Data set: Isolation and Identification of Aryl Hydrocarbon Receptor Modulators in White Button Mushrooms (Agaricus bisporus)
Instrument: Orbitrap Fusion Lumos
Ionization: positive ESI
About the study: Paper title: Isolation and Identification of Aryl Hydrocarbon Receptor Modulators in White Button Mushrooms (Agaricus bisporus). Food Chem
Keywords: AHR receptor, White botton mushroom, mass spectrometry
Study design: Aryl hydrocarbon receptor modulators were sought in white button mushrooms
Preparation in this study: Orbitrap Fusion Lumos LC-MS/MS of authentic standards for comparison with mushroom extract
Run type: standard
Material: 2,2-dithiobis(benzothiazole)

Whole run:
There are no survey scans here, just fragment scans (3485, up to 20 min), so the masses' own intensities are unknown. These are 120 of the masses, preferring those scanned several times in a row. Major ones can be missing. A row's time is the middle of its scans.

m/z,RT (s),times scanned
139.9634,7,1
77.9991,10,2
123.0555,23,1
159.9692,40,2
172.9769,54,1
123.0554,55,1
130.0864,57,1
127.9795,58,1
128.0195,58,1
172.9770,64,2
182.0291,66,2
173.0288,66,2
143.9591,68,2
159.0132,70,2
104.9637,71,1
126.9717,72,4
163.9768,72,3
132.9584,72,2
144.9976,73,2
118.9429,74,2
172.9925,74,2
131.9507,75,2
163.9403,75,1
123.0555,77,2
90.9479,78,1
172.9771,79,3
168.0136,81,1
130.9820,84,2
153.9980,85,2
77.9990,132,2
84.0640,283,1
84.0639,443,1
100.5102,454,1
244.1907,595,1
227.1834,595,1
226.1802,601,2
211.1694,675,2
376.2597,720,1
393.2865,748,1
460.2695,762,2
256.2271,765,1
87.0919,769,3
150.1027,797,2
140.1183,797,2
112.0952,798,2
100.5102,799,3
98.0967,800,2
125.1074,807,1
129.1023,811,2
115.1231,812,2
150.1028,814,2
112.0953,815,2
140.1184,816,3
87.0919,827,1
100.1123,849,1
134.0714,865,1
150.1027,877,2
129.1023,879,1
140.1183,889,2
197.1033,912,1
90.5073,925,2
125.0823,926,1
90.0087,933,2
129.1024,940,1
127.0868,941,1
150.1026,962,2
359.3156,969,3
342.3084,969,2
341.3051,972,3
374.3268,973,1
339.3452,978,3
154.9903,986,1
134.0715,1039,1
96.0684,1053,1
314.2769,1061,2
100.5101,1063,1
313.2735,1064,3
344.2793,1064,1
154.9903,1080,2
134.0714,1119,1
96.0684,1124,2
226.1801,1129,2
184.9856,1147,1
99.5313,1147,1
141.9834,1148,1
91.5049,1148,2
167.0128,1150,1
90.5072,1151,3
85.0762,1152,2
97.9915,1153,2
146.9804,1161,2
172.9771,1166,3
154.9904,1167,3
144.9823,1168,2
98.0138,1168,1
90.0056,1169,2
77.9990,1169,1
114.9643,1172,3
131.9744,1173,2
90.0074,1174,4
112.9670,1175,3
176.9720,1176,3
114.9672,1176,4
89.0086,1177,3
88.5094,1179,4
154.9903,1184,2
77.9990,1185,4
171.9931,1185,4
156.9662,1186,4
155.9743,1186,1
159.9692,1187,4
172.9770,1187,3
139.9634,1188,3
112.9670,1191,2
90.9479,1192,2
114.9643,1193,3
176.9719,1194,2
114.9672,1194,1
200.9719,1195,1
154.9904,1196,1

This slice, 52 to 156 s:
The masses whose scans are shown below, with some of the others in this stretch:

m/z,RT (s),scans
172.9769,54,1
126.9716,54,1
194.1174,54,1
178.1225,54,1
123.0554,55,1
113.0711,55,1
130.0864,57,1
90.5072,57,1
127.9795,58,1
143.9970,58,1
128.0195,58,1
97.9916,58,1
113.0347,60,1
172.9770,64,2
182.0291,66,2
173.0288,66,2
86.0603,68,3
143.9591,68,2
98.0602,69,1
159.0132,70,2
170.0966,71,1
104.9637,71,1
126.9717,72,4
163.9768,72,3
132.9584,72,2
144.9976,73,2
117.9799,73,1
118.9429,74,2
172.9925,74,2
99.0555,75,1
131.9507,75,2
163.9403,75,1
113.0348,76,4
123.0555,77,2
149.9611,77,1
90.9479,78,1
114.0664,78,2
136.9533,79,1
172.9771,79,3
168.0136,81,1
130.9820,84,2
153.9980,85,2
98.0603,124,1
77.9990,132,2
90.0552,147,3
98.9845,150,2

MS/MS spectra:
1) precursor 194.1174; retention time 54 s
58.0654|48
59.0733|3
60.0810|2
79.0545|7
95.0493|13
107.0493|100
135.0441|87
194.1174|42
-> Composition C11H16NO2+; not identified further. (p = 1.00).
Fragment ions:
  58.0654 C3H8N+ (loss of C8H8O2)
  79.0545 C6H7+ (loss of C5H9NO2)
  95.0493 C6H7O+ (loss of C5H9NO)
  107.0493 C7H7O+ (loss of C4H9NO)
  135.0441 C8H7O2+ (loss of C3H9N)
  194.1174 C11H16NO2+ precursor
Possible structures for C11H16NO2 [M]+ (probability):
  (4-carboxyphenyl)methyl-trimethylazanium, C[N+](C)(C)Cc1ccc(C(=O)O)cc1 0.25
  C[N+](C)(C)CC(=O)c1ccc(O)cc1 (in silico) 0.05
  none of these 0.70

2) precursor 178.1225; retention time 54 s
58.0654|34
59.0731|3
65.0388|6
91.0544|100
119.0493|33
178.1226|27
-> C11H16NO+; most likely C11H15NO as [M+H]+. No structure assigned. (p = 0.94).
Fragment ions:
  58.0654 C3H8N+ (loss of C8H8O)
  65.0388 C5H5+ (loss of C6H11NO)
  91.0544 C7H7+ (loss of C4H9NO)
  119.0493 C8H7O+ (loss of C3H9N)
  178.1226 C11H16NO+ precursor

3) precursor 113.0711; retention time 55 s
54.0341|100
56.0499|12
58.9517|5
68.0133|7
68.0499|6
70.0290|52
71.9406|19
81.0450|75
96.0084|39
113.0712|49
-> C5H9N2O+; most likely C5H8N2O as [M+H]+. No structure assigned. (p = 0.94).
Fragment ions:
  54.0341 C3H4N+ (loss of C2H5NO)
  56.0499 C3H6N+ (loss of C2H3NO)
  68.0133 C3H2NO+ (loss of C2H7N)
  68.0499 C4H6N+ (loss of CH3NO)
  70.0290 C3H4NO+ (loss of C2H5N)
  81.0450 C4H5N2+ (loss of CH4O)
  113.0712 C5H9N2O+ precursor

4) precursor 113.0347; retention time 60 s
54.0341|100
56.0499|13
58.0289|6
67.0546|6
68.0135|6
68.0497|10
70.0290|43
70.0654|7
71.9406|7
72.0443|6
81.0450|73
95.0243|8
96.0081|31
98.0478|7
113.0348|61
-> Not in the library, but it fragments like Thymine (Cc1cnc(O)nc1O) offset by -14.0157 = -CH2. Formula C4H4N2O2, [M+H]+. Suggests one CH2 fewer (demethylated form or lower homolog). The scaffold is a hypothesis.
Fragment ions:
  54.0341 C3H4N+ (loss of CHNO2)
  68.0135 C3H2NO+ (loss of CH3NO)
  70.0290 C3H4NO+ (loss of HNCO)
  95.0243 C4H3N2O+ (loss of H2O)
  96.0081 C4H2NO2+ (loss of NH3)
  113.0348 C4H5N2O2+ precursor

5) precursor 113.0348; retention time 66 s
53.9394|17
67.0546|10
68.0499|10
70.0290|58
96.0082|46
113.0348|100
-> C4H5N2O2+; most likely C4H4N2O2 as [M+H]+. No structure assigned. (p = 0.98).
Fragment ions:
  70.0290 C3H4NO+ (loss of HNCO)
  96.0082 C4H2NO2+ (loss of NH3)
  113.0348 C4H5N2O2+ precursor
Possible structures for C4H4N2O2 [M+H]+ (probability):
  Uracil, O=c1cc[nH]c(=O)[nH]1 0.37
  none of these 0.63

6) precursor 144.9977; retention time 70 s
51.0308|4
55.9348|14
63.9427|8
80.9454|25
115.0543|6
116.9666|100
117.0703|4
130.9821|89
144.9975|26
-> Reads as inorganic or metal-containing ion. (p = 0.80)

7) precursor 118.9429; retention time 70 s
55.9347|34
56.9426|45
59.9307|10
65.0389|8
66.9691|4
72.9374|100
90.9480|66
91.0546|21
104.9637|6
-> Reads as inorganic or metal-containing ion. (p = 0.80)

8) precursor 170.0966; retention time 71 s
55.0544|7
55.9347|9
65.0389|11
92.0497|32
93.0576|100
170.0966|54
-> Composition C12H12N+; not identified further. (p = 1.00). Likely class: Benzene and substituted derivatives.
Fragment ions:
  55.0544 C4H7+ (loss of C8H5N)
  65.0389 C5H5+ (loss of C7H7N)
  92.0497 C6H6N+ (loss of C6H6)
  93.0576 C6H7N+•
  170.0966 C12H12N+ precursor

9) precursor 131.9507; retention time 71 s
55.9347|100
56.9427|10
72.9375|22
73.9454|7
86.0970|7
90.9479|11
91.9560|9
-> Reads as inorganic or metal-containing ion. (p = 0.80)

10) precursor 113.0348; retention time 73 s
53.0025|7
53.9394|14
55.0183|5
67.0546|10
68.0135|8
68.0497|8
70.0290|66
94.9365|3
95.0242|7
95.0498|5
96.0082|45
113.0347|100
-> [M+H]+, C4H4N2O2, O=c1cc[nH]c(=O)[nH]1, Uracil [level 2].
Fragment ions:
  53.0025 C3HO+ (loss of CH4N2O)
  68.0135 C3H2NO+ (loss of CH3NO)
  70.0290 C3H4NO+ (loss of HNCO)
  95.0242 C4H3N2O+ (loss of H2O)
  96.0082 C4H2NO2+ (loss of NH3)
  113.0347 C4H5N2O2+ precursor

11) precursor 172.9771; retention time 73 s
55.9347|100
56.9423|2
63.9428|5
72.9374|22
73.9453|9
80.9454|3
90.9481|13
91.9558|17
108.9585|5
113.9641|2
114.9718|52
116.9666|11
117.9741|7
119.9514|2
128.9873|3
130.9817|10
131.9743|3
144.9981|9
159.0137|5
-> Reads as inorganic or metal-containing ion. (p = 0.80)

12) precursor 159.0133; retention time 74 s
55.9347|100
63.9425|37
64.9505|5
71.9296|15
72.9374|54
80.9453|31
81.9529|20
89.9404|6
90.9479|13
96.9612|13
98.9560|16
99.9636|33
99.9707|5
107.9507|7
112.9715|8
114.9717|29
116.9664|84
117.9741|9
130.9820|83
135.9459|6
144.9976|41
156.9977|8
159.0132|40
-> Reads as inorganic or metal-containing ion. (p = 0.80)

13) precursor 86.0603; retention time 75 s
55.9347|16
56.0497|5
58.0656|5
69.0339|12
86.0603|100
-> C4H8NO+; most likely C4H7NO as [M+H]+. No structure assigned. (p = 0.72).
Fragment ions:
  56.0497 C3H6N+ (loss of CH2O)
  58.0656 C3H8N+ (loss of CO)
  69.0339 C4H5O+ (loss of NH3)
  86.0603 C4H8NO+ precursor
Possible structures for C4H7NO [M+H]+ (probability):
  crotonoamide, CC=CC(N)=O 0.10
  Methacrylamide, C=C(C)C(N)=O 0.05
  none of these 0.85

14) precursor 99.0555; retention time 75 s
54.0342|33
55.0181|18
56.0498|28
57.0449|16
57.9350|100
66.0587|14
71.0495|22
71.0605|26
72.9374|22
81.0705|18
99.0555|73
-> Best ion formula, uncertain: C4H7N2O+.

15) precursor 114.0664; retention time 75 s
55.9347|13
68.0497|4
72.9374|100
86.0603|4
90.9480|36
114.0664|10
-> Best ion formula, uncertain: C4H8N3O+. This scan alone may not settle the call. Much of the strong signal is not assigned to this ion.

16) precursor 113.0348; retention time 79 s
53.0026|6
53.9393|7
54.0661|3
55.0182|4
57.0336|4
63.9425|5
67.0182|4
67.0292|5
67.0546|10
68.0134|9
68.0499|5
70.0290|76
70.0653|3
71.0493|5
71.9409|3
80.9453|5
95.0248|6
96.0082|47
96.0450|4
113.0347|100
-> C4H4N2O2, [M+H]+: Uracil or an isomer (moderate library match). c1(=O)[nH]ccc(=O)[nH]1.
Fragment ions:
  53.0026 C3HO+ (loss of CH4N2O)
  68.0134 C3H2NO+ (loss of CH3NO)
  70.0290 C3H4NO+ (loss of HNCO)
  95.0248 C4H3N2O+ (loss of H2O)
  96.0082 C4H2NO2+ (loss of NH3)
  113.0347 C4H5N2O2+ precursor

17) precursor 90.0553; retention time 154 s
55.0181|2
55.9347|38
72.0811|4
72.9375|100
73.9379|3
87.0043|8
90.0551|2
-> Best ion formula, uncertain: C3H8NO2+. Much of the strong signal is not assigned to this ion.

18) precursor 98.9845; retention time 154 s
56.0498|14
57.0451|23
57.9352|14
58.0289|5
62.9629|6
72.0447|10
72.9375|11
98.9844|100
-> Mass differences fit 2 H2O to 62.9629.

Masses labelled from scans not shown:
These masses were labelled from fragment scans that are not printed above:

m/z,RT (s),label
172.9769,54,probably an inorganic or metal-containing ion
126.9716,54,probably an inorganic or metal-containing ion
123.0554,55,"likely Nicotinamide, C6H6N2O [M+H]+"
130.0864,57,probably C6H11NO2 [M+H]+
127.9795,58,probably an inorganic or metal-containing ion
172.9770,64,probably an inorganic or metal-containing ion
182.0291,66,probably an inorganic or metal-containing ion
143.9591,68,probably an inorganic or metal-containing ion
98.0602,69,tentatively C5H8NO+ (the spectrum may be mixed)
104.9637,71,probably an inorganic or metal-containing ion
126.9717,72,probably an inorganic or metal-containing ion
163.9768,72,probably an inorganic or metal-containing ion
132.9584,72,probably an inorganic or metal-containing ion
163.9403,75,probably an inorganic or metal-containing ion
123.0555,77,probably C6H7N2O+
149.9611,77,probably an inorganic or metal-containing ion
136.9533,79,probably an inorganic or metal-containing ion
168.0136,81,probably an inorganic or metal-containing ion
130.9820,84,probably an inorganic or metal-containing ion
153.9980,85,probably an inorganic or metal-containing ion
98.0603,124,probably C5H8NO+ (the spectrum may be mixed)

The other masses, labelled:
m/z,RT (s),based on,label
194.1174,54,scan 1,C11H16NO2+
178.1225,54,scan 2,probably C11H15NO [M+H]+
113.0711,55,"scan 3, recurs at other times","probably C5H8N2O [M+H]+ (perhaps background, or a peak's tail)"
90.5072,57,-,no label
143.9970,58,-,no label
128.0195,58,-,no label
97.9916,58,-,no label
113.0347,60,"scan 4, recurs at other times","probably C4H4N2O2 [M+H]+ (perhaps background, or a peak's tail)"
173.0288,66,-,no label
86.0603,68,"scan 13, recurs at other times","probably C4H7NO [M+H]+ (perhaps background, or a peak's tail)"
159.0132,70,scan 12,probably an inorganic or metal-containing ion
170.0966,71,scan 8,C12H12N+
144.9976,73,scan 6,probably an inorganic or metal-containing ion
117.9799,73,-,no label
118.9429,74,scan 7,probably an inorganic or metal-containing ion
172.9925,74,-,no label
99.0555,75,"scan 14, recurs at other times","tentatively C4H7N2O+ (perhaps background, or a peak's tail)"
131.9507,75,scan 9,probably an inorganic or metal-containing ion
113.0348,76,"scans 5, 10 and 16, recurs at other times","putatively Uracil, C4H4N2O2 [M+H]+ (perhaps background, or a peak's tail)"
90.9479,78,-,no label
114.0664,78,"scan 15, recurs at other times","tentatively C4H8N3O+ (the spectrum may be mixed) (perhaps background, or a peak's tail)"
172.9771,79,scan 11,probably an inorganic or metal-containing ion
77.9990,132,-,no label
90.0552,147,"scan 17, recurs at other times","tentatively C3H8NO2+ (the spectrum may be mixed) (perhaps background, or a peak's tail)"
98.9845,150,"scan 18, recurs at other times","no label (perhaps background, or a peak's tail)"